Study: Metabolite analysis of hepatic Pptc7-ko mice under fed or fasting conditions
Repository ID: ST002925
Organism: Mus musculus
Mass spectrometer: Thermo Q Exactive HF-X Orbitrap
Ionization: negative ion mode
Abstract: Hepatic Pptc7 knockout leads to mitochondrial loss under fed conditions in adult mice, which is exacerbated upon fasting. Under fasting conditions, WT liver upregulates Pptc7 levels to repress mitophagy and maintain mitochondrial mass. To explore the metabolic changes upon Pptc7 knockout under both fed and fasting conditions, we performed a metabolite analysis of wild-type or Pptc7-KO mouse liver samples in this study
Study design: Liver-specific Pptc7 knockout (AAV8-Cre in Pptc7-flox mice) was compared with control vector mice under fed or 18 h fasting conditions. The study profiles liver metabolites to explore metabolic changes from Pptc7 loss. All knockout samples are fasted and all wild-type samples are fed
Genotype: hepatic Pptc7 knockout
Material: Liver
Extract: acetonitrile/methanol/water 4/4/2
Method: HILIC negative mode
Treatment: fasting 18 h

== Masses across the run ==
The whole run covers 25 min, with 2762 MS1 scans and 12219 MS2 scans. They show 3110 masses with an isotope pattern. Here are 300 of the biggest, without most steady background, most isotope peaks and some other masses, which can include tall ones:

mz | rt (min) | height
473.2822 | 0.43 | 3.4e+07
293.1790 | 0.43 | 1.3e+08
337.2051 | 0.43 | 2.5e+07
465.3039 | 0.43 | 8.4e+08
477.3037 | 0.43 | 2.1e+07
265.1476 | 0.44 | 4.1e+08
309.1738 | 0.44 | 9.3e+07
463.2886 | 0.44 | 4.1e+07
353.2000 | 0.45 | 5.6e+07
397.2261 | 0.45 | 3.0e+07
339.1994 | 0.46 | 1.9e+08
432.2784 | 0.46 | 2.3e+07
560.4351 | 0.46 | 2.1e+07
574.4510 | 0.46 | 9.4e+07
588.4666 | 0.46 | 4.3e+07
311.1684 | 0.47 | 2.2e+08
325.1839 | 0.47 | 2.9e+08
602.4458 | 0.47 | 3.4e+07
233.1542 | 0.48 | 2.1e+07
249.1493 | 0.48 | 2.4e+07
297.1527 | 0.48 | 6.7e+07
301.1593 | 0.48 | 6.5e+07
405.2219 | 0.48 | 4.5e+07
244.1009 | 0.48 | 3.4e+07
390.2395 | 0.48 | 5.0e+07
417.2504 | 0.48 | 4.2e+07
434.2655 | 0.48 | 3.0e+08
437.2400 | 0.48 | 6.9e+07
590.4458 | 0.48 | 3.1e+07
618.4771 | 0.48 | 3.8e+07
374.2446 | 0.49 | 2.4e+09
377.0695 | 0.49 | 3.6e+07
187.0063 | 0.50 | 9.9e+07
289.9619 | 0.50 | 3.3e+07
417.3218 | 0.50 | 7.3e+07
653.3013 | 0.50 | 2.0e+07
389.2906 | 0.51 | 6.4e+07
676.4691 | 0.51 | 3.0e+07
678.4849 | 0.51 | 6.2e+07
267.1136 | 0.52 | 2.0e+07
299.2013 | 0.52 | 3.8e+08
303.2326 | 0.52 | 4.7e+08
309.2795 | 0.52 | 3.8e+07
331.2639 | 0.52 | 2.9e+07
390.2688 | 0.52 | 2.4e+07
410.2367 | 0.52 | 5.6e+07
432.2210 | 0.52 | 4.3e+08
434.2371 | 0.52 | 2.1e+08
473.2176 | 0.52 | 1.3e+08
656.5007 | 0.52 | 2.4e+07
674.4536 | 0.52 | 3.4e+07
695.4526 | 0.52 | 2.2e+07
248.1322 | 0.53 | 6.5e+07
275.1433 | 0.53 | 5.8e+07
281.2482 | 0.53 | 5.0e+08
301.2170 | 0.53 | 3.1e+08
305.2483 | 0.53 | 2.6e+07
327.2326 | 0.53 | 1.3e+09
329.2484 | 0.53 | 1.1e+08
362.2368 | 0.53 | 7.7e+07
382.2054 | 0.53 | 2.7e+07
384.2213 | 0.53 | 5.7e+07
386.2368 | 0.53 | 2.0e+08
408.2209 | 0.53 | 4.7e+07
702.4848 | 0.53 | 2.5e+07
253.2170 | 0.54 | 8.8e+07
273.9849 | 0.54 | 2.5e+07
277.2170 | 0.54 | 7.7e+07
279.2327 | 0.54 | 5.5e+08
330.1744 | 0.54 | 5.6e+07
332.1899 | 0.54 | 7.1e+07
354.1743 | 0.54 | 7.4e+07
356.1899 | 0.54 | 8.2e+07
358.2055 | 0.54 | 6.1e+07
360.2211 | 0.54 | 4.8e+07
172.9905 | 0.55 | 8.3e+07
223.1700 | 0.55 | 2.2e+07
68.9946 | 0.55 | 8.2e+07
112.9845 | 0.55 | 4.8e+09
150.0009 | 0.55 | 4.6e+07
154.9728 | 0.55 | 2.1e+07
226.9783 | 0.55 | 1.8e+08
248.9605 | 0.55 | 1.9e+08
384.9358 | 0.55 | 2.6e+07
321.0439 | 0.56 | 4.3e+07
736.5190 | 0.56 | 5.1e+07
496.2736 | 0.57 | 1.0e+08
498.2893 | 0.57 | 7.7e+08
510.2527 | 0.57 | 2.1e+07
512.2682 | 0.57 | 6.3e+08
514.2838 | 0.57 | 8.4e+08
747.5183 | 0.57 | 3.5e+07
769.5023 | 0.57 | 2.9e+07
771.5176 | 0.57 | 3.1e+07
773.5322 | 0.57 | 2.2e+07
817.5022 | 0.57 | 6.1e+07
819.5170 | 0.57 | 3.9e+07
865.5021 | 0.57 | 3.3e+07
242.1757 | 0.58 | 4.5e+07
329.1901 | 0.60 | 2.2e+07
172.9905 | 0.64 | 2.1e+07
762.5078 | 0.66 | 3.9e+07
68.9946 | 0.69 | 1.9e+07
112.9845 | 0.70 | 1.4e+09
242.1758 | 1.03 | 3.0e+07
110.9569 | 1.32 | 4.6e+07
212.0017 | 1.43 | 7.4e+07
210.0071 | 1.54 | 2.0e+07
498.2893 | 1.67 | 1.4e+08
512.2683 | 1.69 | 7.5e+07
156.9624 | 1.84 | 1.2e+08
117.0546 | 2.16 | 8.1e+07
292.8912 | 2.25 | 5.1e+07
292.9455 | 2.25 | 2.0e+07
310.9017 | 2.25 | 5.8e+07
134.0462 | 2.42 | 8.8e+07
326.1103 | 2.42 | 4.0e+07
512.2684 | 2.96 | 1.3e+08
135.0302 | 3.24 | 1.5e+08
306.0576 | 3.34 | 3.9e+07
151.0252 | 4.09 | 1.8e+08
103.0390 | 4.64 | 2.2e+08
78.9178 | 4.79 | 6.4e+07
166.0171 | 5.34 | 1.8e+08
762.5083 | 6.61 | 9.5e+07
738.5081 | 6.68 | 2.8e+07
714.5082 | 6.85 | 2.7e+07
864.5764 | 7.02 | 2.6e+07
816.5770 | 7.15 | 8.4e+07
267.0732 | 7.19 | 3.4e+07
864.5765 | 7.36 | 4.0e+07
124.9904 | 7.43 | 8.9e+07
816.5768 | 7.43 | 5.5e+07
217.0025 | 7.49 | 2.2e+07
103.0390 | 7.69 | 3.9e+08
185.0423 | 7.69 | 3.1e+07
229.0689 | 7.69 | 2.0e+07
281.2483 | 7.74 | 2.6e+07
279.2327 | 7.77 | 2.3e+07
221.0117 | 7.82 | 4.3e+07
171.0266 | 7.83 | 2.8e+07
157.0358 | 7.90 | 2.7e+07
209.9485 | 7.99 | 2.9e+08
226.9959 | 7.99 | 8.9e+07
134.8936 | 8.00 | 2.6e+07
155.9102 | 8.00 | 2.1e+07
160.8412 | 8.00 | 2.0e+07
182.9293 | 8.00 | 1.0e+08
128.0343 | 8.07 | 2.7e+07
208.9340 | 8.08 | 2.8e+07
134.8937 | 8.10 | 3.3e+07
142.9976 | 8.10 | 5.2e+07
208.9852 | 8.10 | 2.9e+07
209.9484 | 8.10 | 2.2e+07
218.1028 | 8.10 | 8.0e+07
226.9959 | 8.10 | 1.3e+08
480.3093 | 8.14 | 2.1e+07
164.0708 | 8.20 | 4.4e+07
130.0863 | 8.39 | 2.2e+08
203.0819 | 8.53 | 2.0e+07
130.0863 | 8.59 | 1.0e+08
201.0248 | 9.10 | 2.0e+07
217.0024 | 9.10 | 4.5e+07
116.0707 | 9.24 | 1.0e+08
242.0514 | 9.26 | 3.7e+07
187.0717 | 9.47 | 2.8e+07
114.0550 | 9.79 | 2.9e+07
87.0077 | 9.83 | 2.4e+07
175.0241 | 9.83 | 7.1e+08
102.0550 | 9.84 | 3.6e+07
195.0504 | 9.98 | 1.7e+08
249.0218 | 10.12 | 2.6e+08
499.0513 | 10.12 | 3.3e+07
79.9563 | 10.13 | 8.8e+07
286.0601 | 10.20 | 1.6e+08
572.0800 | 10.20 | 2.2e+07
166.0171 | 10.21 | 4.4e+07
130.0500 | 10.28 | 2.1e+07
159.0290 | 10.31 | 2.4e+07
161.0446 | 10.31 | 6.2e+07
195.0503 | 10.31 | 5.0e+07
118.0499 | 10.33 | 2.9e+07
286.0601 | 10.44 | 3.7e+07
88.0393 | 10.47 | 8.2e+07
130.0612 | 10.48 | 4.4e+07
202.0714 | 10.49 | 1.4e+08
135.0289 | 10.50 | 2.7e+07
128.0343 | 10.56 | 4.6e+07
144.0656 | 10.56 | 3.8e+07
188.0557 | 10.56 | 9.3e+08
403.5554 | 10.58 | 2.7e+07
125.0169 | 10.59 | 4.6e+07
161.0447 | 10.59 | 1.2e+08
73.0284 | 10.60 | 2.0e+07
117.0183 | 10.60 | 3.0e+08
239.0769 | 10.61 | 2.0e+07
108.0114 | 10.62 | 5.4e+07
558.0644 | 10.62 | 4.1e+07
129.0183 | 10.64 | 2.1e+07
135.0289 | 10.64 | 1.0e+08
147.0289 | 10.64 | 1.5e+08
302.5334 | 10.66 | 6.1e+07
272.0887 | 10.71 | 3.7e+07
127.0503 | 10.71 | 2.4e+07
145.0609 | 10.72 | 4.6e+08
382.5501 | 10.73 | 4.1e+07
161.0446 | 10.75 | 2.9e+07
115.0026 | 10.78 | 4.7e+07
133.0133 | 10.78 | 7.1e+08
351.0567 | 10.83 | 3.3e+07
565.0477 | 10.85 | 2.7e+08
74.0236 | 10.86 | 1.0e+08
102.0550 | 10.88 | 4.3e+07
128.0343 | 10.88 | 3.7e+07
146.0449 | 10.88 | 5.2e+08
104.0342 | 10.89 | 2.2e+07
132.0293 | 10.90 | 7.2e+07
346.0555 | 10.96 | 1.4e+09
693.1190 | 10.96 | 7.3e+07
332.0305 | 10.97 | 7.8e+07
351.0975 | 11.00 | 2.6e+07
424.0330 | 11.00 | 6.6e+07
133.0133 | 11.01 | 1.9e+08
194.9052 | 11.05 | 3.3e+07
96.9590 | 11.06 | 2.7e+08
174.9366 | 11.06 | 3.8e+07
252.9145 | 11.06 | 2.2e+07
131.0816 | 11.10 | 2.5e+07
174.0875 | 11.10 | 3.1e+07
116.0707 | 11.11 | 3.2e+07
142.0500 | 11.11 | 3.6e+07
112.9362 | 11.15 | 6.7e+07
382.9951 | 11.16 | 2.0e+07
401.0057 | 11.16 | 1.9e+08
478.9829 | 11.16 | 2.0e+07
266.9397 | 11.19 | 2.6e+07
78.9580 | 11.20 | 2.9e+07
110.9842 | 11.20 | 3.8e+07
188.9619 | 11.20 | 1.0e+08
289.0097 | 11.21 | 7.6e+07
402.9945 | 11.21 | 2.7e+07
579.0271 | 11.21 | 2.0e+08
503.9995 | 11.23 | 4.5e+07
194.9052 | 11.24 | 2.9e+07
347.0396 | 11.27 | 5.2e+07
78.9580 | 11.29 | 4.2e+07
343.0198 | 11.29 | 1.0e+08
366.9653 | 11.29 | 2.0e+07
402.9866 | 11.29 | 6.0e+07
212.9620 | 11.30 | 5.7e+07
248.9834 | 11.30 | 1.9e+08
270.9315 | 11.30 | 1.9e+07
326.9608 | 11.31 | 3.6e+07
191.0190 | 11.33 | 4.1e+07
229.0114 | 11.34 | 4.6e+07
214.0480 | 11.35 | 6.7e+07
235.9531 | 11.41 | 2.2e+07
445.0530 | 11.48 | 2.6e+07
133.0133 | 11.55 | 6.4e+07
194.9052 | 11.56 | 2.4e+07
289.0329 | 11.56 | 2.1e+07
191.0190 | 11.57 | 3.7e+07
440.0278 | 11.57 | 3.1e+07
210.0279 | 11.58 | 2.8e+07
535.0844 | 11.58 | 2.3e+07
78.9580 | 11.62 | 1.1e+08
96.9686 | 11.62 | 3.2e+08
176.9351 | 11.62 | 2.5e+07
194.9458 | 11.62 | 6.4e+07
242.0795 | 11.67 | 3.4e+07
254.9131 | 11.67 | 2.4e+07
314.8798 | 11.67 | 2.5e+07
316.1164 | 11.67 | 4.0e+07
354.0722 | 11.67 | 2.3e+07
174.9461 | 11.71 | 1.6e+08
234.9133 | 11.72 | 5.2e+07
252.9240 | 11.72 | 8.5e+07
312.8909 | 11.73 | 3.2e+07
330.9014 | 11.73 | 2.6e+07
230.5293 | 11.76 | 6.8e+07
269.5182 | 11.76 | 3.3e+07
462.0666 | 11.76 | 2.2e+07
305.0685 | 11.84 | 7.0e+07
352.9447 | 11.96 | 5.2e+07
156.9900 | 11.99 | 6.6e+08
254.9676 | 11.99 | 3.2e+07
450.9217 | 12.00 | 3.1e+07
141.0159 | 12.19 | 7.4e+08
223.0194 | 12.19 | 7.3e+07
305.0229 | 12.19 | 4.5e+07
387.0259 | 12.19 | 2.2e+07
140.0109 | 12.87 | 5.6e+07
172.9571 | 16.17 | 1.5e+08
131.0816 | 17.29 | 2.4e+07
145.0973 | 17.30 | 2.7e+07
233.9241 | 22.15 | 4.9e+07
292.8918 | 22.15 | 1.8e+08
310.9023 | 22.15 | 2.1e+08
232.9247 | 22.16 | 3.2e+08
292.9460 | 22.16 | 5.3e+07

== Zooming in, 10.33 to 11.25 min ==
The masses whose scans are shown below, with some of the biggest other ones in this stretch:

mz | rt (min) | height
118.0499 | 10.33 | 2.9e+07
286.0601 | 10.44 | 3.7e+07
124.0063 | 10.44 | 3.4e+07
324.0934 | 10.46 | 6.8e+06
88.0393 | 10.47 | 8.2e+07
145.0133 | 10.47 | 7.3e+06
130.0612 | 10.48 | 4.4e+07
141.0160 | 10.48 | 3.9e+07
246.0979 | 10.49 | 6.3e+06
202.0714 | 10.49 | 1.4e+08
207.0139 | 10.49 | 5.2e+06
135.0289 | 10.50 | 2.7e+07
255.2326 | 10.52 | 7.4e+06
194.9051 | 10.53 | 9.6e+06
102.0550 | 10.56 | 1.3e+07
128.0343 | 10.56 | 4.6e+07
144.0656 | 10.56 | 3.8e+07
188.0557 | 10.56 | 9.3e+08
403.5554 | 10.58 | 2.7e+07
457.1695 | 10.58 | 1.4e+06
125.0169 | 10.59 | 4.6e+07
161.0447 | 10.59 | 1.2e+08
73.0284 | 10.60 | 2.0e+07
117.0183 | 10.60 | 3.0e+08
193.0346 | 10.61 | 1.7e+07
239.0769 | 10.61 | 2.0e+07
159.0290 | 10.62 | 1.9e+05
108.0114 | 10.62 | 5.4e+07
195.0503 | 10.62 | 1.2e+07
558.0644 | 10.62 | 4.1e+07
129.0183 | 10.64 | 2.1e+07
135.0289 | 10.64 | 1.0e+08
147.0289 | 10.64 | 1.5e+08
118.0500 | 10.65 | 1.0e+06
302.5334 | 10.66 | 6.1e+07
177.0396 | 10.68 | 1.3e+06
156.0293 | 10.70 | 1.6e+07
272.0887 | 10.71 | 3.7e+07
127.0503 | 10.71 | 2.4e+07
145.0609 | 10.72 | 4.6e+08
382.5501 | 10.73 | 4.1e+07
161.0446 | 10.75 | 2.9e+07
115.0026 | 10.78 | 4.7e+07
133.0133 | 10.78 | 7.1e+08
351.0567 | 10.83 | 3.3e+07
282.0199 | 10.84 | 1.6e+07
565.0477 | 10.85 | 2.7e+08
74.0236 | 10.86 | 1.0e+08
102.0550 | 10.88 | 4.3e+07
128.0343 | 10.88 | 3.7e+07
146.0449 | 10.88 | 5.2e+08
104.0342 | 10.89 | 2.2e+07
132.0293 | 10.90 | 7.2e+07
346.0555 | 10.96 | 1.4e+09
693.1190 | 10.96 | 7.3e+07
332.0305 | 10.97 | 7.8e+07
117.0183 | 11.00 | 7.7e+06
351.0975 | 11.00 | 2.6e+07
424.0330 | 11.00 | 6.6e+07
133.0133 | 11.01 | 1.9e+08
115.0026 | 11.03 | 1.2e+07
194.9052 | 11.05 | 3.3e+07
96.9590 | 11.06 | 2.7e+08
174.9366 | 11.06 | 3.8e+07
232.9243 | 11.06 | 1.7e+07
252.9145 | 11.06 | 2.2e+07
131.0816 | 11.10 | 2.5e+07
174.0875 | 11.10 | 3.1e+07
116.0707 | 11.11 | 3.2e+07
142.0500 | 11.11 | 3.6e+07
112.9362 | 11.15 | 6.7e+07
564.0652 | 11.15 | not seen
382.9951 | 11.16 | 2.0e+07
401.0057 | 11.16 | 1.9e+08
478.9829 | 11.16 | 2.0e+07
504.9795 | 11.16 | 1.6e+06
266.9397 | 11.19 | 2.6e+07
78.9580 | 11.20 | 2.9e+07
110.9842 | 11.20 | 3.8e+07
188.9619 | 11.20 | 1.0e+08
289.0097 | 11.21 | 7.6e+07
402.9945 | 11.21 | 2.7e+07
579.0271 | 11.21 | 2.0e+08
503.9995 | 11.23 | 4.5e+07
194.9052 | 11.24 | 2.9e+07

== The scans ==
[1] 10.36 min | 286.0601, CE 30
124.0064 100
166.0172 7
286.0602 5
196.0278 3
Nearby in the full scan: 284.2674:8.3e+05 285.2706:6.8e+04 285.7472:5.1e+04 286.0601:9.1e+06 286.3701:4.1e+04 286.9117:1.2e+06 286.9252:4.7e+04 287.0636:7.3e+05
C8H16NO8S-; most likely C8H17NO8S as [M-H]-. No structure assigned. Estimated probability 0.99.
Fragment ions: 286.0602: precursor | 166.0172: C4H8NO4S- | 124.0064: C2H6NO3S-

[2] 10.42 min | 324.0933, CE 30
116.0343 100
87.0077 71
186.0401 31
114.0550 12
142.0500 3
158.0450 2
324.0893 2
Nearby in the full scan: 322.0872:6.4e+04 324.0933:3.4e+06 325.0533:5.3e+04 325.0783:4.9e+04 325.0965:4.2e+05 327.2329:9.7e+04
Level 2: N-Glycolylneuraminic acid | C11H19NO10 | [M-H]- | O=C(CO)NC1C(O)CC(O)(C(=O)O)OC1C(O)C(O)CO.
Fragment ions: 324.0893: precursor | 186.0401: C7H8NO5- | 116.0343: C4H6NO3- | 114.0550: C5H8NO2- | 87.0077: C3H3O3-

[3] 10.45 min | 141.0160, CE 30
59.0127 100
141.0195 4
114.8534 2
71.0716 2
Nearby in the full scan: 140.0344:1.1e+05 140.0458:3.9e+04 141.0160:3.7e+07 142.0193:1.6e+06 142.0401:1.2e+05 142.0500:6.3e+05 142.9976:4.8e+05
Best ion formula, uncertain: C4H6NaO4-. This ion alone may not settle the call. Estimated probability 0.51.
Fragment ions: 59.0127: C2H3O2-

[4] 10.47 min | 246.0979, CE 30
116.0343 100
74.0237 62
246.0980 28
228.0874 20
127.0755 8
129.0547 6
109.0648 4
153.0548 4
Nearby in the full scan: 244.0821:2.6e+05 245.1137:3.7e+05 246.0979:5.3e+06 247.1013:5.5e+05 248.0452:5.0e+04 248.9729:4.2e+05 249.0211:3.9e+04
C10H16NO6-; most likely C10H17NO6 as [M-H]-. No structure assigned. Estimated probability 1.00. Likely class: Carboxylic acids and derivatives.
Ranked candidates for C10H17NO6 [M-H]-: O=C(O)CCCCC(O)CC(=O)NCC(=O)O (in silico): 0.21 | none of these: 0.79
Fragment ions: 246.0980: precursor | 228.0874: C10H14NO5- | 153.0548: C8H9O3- | 129.0547: C6H9O3- | 127.0755: C7H11O2- | 116.0343: C4H6NO3- | 109.0648: C7H9O- | 74.0237: C2H4NO2-

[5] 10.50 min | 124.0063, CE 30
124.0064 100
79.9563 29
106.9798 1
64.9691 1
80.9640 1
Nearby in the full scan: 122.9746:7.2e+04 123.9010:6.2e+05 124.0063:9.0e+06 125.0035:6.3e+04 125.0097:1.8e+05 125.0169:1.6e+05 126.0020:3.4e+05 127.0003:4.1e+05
Likely inorganic or metal-containing ion. Estimated probability 0.80.

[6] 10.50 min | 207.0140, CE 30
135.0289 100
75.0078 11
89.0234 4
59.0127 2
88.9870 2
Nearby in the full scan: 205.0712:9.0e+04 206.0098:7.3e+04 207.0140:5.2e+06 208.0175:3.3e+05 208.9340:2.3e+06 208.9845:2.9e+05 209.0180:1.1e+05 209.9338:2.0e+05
C6H7O8-; most likely C6H8O8 as [M-H]-. No structure assigned. Estimated probability 0.83.
Ranked candidates for C6H8O8 [M-H]-: 3,4-dihydroxy-2-oxalooxybutanoic acid, O=C(O)C(=O)OC(C(=O)O)C(O)CO: 0.29 | none of these: 0.71
Fragment ions: 135.0289: C4H7O5- | 75.0078: C2H3O3-

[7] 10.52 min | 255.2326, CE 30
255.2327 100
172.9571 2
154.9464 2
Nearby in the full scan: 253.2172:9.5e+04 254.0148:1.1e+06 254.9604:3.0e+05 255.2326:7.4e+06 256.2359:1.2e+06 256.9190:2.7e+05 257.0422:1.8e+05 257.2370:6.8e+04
Best ion formula, uncertain: C16H31O2-. Possibly formed in the source.

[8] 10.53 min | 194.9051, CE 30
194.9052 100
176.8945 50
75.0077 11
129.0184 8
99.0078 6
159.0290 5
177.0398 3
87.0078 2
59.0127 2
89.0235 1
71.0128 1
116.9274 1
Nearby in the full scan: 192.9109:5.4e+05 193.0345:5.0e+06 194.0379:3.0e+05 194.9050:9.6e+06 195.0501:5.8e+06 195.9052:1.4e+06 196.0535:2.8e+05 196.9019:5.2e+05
Mass differences fit H2O to 176.8945.

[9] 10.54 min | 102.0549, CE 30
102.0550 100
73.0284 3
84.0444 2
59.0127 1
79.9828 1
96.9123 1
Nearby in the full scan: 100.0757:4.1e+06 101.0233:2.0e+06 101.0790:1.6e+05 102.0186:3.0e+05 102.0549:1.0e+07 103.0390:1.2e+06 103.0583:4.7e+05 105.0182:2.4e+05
Mass differences fit H2O to 84.0444.

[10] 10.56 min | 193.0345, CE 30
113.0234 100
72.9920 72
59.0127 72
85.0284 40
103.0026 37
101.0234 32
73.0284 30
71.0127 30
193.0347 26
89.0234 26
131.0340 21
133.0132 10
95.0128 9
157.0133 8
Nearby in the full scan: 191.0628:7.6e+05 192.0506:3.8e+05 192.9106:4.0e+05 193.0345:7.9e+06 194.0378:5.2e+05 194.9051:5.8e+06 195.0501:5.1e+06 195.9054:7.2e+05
[M-H]- of C6H10O7; a weak lead is 2,3,4,5-tetrahydroxy-6-oxohexanoic acid, O=CC(O)C(O)C(O)C(O)C(=O)O or something close to it. Estimated probability 0.63.
Fragment ions: 193.0347: precursor | 157.0133: C6H5O5- | 133.0132: C4H5O5- | 131.0340: C5H7O4- | 113.0234: C5H5O3- | 103.0026: C3H3O4- | 101.0234: C4H5O3- | 95.0128: C5H3O2- | 89.0234: C3H5O3- | 85.0284: C4H5O2- | 73.0284: C3H5O2- | 72.9920: C2HO3- | 71.0127: C3H3O2- | 59.0127: C2H3O2-

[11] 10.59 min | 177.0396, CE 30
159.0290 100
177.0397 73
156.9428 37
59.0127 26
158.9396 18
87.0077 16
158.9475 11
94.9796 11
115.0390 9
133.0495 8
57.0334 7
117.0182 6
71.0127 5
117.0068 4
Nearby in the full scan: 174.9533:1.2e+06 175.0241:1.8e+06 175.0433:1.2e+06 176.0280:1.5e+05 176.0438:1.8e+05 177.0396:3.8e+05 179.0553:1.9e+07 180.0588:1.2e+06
Best ion formula, uncertain: C6H9O6-. This ion alone may not settle the call. Estimated probability 0.68.
Fragment ions: 177.0397: precursor | 159.0290: C6H7O5- | 133.0495: C5H9O4- | 117.0182: C4H5O4- | 115.0390: C5H7O3- | 87.0077: C3H3O3- | 71.0127: C3H3O2- | 59.0127: C2H3O2- | 57.0334: C3H5O-

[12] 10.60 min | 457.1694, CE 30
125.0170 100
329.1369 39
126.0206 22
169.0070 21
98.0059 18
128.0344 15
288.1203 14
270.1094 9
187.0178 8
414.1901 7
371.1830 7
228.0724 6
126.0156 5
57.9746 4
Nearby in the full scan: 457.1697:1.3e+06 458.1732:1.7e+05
[2M-H]- of C9H15N3O2S; best candidate, uncertain: Ergothioneine, C[N+](C)(C)C(Cc1cnc([S-])[nH]1)C(=O)O. This ion alone may not settle the call. Estimated probability 0.67.
Fragment ions: 329.1369: C12H21N6O3S- | 270.1094: C12H20N3S2- | 169.0070: C6H5N2O2S- | 128.0344: C5H6NO3- | 125.0170: C5H5N2S- | 98.0059: C4H4NS- | 57.9746: CNS-

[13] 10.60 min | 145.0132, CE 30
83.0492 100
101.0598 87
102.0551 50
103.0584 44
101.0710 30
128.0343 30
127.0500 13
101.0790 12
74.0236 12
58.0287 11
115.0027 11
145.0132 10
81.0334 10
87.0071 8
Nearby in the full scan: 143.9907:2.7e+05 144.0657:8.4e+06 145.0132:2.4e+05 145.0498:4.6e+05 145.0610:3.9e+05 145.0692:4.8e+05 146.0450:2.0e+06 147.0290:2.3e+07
Ion formula C5H5O5-; adduct and structure open. Much of the strong signal is not assigned to this ion. The spectrum may be mixed.

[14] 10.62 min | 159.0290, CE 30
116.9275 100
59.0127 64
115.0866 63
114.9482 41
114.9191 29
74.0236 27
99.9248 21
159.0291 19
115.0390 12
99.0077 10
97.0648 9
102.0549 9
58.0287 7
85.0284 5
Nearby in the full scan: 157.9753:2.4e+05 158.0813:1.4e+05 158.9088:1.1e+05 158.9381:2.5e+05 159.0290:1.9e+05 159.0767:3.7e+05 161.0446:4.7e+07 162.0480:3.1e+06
Ion formula C6H7O5-; adduct and structure open. The spectrum may be mixed.

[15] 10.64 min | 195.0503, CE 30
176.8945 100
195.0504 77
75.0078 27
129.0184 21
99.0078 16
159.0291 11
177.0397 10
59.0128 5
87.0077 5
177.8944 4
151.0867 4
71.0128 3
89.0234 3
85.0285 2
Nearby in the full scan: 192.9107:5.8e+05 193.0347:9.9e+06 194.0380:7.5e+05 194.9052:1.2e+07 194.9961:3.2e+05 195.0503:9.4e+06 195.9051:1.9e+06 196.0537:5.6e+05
Best ion formula, uncertain: C6H11O7-. This spectrum alone may not be enough to confirm it. The spectrum may be mixed.

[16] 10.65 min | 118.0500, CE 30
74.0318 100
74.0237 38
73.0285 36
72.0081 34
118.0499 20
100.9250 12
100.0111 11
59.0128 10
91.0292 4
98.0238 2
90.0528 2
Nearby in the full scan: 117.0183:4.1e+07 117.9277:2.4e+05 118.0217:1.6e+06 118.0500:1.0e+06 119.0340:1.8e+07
C4H8NO3-; most likely C4H9NO3 as [M-H]-. No structure assigned. The spectrum may be mixed.

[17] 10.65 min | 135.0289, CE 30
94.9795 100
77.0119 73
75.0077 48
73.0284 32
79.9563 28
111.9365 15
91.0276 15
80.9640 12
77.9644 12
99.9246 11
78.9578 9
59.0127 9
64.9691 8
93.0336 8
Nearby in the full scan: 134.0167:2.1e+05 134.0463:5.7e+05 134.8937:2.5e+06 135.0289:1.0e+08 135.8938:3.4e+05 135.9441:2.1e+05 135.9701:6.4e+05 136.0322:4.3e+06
Ion formula C4H7O5-; adduct and structure open. A better scan would help confirm this. Much of the strong signal is not assigned to this ion.

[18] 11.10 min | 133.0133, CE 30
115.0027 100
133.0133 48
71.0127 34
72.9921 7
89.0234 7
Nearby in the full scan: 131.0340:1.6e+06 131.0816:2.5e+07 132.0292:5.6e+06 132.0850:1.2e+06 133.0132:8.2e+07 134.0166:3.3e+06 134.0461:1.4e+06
[M-H]- of C4H6O5; probably Malic acid, O=C(O)CC(O)C(=O)O or a near isomer. Estimated probability 0.82.
Ranked candidates for C4H6O5 [M-H]-: Malic acid, O=C(O)CC(O)C(=O)O: 0.36 | 2,3-dihydroxy-4-oxobutanoic acid, O=CC(O)C(O)C(=O)O: 0.09 | 2,4,4-trihydroxybut-3-enoic acid, O=C(O)C(O)C=C(O)O: 0.08 | 3,4,4-trihydroxybut-2-enoic acid, O=C(O)C=C(O)C(O)O: 0.04 | none of these: 0.43
Fragment ions: 133.0133: precursor | 115.0027: C4H3O4- | 89.0234: C3H5O3- | 72.9921: C2HO3- | 71.0127: C3H3O2-

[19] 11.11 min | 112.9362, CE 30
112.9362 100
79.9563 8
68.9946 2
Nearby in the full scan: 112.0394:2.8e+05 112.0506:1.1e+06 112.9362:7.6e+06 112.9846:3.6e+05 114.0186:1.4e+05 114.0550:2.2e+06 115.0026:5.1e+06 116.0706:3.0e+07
Likely inorganic or metal-containing ion. A better scan would help confirm this. Estimated probability 0.78.

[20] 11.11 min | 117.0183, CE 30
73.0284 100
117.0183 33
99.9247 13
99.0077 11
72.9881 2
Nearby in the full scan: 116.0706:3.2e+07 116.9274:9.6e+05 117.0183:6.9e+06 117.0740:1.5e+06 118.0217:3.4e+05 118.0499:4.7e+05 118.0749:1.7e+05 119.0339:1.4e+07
Mass differences fit H2O to 99.0077, CO2 to 73.0284.

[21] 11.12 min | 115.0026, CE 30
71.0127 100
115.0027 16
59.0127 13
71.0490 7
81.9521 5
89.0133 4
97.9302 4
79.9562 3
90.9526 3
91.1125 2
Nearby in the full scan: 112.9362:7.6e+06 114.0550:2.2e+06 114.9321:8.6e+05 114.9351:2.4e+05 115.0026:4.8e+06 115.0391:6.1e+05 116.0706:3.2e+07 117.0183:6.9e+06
Comes out with scan 18, and together they fit one molecule, C4H6O5, as [M-H]- there and [M-H-H2O]- here. Without that clue: Mass differences fit CO2 to 71.0127.

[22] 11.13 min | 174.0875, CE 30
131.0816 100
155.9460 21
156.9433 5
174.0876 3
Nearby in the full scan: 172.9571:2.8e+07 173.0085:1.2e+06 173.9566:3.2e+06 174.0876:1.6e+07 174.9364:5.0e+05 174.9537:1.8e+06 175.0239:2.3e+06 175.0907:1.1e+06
[M-H]- of C6H13N3O3, probably Citrulline, NC(=O)NCCCC(N)C(=O)O. Estimated probability 0.74.
Ranked candidates for C6H13N3O3 [M-H]-: Citrulline, NC(=O)NCCCC(N)C(=O)O: 0.74 | none of these: 0.26
Fragment ions: 174.0876: precursor | 131.0816: C5H11N2O2-

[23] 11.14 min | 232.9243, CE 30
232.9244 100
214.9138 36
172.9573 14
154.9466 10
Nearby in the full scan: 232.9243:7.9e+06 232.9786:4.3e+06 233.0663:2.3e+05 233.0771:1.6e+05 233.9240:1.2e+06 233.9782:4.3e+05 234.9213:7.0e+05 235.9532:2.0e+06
Likely inorganic or metal-containing ion. Estimated probability 0.80.

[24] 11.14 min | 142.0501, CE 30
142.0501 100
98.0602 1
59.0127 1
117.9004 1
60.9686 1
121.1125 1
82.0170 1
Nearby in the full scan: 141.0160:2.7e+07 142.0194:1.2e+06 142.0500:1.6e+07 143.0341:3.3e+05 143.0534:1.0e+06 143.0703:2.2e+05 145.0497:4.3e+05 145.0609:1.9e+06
Best ion formula, uncertain: C6H8NO3-. A better scan would help confirm this.

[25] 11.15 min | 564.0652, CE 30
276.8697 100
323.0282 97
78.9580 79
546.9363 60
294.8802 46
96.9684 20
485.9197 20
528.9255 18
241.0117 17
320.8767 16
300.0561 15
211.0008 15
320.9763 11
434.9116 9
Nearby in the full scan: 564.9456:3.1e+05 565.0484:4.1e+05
Ion formula C15H24N3O16P2-; adduct and structure open. Much of the strong signal is not assigned to this ion.

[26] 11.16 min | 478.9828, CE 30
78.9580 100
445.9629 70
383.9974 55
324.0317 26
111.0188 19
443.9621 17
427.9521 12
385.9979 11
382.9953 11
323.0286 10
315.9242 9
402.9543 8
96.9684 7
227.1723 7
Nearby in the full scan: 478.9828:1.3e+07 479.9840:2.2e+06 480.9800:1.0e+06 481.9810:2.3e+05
Likely inorganic or metal-containing ion. Estimated probability 0.80.

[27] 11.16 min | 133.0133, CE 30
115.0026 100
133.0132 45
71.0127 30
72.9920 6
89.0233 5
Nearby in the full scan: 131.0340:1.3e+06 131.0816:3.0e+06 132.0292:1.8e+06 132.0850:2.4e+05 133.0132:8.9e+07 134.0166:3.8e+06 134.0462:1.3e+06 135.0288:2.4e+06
[M-H]- of C4H6O5; probably Malic acid, O=C(O)CC(O)C(=O)O or a near isomer. Estimated probability 0.82.
Ranked candidates for C4H6O5 [M-H]-: Malic acid, O=C(O)CC(O)C(=O)O: 0.36 | 2,3-dihydroxy-4-oxobutanoic acid, O=CC(O)C(O)C(=O)O: 0.09 | 2,4,4-trihydroxybut-3-enoic acid, O=C(O)C(O)C=C(O)O: 0.08 | 3,4,4-trihydroxybut-2-enoic acid, O=C(O)C=C(O)C(O)O: 0.04 | none of these: 0.43
Fragment ions: 133.0132: precursor | 115.0026: C4H3O4- | 89.0233: C3H5O3- | 72.9920: C2HO3- | 71.0127: C3H3O2-

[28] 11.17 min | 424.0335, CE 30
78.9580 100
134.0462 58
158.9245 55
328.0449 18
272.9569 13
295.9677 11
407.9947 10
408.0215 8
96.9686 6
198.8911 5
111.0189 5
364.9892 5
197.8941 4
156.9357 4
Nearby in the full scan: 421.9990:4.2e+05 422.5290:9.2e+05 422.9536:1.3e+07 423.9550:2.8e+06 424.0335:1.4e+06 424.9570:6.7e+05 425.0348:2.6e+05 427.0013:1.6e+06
Best ion formula, uncertain: C11H15N5O9PS-. A better scan would help confirm this. Estimated probability 0.72. The spectrum may be mixed.
Ranked candidates for C11H16N5O9PS [M-H]-: Nc1ncnc2c1ncn2C1OC(COP(=O)(O)CS(=O)(=O)O)C(O)C1O: 0.13 | none of these: 0.87
Fragment ions: 272.9569: C4H6N2O8PS- | 156.9357: CH2O5PS- | 134.0462: C5H4N5- | 111.0189: C4H3N2O2- | 96.9686: H2O4P- | 78.9580: O3P-

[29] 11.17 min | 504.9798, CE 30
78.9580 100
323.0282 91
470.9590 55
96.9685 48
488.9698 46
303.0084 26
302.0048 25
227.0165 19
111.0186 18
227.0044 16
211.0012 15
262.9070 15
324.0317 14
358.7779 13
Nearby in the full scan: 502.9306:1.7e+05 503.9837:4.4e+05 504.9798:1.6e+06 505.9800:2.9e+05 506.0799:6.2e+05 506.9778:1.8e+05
Likely inorganic or metal-containing ion. A better scan would help confirm this. Estimated probability 0.78.

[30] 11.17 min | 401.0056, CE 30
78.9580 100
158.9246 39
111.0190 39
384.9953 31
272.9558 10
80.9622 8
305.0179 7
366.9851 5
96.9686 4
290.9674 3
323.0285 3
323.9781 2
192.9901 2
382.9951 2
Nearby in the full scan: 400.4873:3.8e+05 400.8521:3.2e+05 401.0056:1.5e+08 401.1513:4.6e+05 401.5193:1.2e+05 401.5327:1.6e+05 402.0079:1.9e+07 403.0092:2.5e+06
Likely inorganic or metal-containing ion. Estimated probability 0.80.

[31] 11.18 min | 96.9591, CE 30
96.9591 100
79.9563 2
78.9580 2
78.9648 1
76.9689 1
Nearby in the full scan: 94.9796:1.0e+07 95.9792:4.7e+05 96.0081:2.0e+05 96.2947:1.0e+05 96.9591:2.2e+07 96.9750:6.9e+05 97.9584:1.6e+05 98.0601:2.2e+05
Likely inorganic or metal-containing ion. Estimated probability 0.80.

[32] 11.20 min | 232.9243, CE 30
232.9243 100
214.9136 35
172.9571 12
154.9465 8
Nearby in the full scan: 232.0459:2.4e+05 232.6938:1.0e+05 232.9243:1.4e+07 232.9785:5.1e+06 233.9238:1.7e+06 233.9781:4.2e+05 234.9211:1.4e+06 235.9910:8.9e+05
Likely inorganic or metal-containing ion. Estimated probability 0.80.

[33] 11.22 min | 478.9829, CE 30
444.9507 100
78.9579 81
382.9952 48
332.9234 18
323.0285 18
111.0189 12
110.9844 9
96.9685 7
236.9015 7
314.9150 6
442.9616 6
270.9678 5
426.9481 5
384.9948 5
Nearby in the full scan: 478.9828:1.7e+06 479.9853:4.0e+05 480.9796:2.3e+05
Likely inorganic or metal-containing ion. Estimated probability 0.80.

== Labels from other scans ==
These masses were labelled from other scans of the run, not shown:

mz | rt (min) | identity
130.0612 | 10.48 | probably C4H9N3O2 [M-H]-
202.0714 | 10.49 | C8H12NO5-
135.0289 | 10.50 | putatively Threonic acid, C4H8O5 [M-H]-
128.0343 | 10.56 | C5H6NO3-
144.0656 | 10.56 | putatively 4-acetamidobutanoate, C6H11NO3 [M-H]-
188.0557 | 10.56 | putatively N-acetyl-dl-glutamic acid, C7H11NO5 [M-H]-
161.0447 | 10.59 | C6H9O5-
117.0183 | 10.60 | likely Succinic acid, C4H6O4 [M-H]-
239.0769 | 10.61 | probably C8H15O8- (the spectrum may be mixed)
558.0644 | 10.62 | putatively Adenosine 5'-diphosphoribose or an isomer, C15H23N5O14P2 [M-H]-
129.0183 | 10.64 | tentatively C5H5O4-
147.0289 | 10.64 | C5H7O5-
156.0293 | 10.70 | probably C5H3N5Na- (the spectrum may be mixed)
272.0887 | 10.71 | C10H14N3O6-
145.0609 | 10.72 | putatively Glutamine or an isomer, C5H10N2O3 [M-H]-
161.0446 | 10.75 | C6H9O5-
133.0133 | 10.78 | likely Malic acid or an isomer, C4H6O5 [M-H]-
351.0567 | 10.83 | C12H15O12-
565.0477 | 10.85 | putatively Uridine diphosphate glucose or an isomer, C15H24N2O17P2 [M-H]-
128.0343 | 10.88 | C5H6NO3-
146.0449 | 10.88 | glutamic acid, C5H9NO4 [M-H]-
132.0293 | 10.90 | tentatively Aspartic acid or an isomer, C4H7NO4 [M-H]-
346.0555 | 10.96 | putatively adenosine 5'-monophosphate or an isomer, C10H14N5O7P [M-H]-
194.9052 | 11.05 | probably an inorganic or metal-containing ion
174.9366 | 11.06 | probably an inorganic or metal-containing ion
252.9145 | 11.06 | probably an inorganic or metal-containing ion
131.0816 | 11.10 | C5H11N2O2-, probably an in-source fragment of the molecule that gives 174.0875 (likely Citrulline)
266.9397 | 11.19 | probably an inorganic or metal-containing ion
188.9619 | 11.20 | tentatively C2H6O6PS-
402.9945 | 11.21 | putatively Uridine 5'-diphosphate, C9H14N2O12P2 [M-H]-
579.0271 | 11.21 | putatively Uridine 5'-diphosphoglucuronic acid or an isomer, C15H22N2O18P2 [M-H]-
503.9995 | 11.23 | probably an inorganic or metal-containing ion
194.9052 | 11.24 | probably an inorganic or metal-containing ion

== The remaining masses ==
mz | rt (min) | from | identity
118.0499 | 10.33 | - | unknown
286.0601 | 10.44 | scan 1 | probably C8H17NO8S [M-H]-
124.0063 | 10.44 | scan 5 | probably an inorganic or metal-containing ion
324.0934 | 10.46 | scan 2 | putatively N-Glycolylneuraminic acid, C11H19NO10 [M-H]-
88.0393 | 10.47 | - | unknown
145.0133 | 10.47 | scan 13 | probably C5H5O5- (the spectrum may be mixed)
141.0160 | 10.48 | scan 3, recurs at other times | tentatively C4H6NaO4- (perhaps background, or a peak's tail)
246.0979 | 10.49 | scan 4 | probably C10H17NO6 [M-H]-
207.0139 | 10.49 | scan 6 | probably C6H8O8 [M-H]-
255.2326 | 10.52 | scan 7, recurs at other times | tentatively C16H31O2- (perhaps background, or a peak's tail)
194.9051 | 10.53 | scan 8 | unknown
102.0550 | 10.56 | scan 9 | unknown
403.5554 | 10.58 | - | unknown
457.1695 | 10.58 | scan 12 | tentatively Ergothioneine, C9H15N3O2S [2M-H]-
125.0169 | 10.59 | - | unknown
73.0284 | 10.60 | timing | probably an in-source fragment of the molecule that gives 193.0346 (tentatively 2,3,4,5-tetrahydroxy-6-oxohexanoic acid or an isomer)
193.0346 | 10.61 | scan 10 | tentatively 2,3,4,5-tetrahydroxy-6-oxohexanoic acid or an isomer, C6H10O7 [M-H]-
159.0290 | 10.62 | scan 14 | probably C6H7O5- (the spectrum may be mixed)
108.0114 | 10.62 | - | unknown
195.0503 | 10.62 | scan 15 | tentatively C6H11O7- (the spectrum may be mixed)
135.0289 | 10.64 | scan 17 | probably C4H7O5- (the spectrum may be mixed)
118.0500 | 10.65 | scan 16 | probably C4H9NO3 [M-H]- (the spectrum may be mixed)
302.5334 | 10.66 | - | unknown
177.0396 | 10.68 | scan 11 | tentatively C6H9O6-
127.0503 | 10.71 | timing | probably [M-H-H2O]- of the molecule that gives 145.0609 (putatively Glutamine or an isomer)
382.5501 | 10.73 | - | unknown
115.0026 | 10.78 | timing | probably [M-H-H2O]- of the molecule that gives 133.0133 (likely Malic acid or an isomer)
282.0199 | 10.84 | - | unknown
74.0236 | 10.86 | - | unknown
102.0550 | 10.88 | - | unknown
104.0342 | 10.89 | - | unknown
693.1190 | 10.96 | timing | probably [2M-H]- of the molecule that gives 346.0555 (putatively adenosine 5'-monophosphate or an isomer)
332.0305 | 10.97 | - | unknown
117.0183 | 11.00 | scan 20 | unknown
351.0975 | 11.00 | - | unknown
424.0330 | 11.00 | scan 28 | tentatively C11H15N5O9PS- (the spectrum may be mixed)
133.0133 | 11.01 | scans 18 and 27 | likely Malic acid or an isomer, C4H6O5 [M-H]-
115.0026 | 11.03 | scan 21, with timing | probably [M-H-H2O]- of the molecule that gives 133.0133 (likely Malic acid or an isomer)
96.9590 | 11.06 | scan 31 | probably an inorganic or metal-containing ion
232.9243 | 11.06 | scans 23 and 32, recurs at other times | probably an inorganic or metal-containing ion (perhaps background, or a peak's tail)
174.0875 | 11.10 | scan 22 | likely Citrulline, C6H13N3O3 [M-H]-
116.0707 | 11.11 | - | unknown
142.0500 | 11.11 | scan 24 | tentatively C6H8NO3-
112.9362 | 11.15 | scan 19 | probably an inorganic or metal-containing ion
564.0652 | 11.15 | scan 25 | probably C15H24N3O16P2- (the spectrum may be mixed) (not in the survey scan, so doubtful)
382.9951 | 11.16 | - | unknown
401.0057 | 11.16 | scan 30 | probably an inorganic or metal-containing ion
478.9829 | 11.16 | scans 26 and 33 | probably an inorganic or metal-containing ion
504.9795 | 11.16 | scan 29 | probably an inorganic or metal-containing ion
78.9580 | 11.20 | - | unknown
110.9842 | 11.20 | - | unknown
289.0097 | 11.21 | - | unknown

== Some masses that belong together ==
- At 10.61 min, 2 masses probably come from one molecule, tentatively 2,3,4,5-tetrahydroxy-6-oxohexanoic acid or an isomer (C6H10O7): 193.0346 [M-H]- and 73.0284 fragment.
- At 10.72 min, 2 masses probably come from one molecule, putatively Glutamine or an isomer (C5H10N2O3): 145.0609 [M-H]- and 127.0503 [M-H-H2O]-.
- At 10.78 min, 2 masses probably come from one molecule, likely Malic acid or an isomer (C4H6O5): 133.0133 [M-H]- and 115.0026 [M-H-H2O]-.
- At 10.96 min, 2 masses probably come from one molecule, putatively adenosine 5'-monophosphate or an isomer (C10H14N5O7P): 346.0555 [M-H]- and 693.1190 [2M-H]-.
- At 11.01 min, 2 masses probably come from one molecule, likely Malic acid or an isomer (C4H6O5): 133.0133 [M-H]- and 115.0026 [M-H-H2O]-.
- At 11.10 min, 2 masses probably come from one molecule, likely Citrulline (C6H13N3O3): 174.0875 [M-H]- and 131.0816 fragment.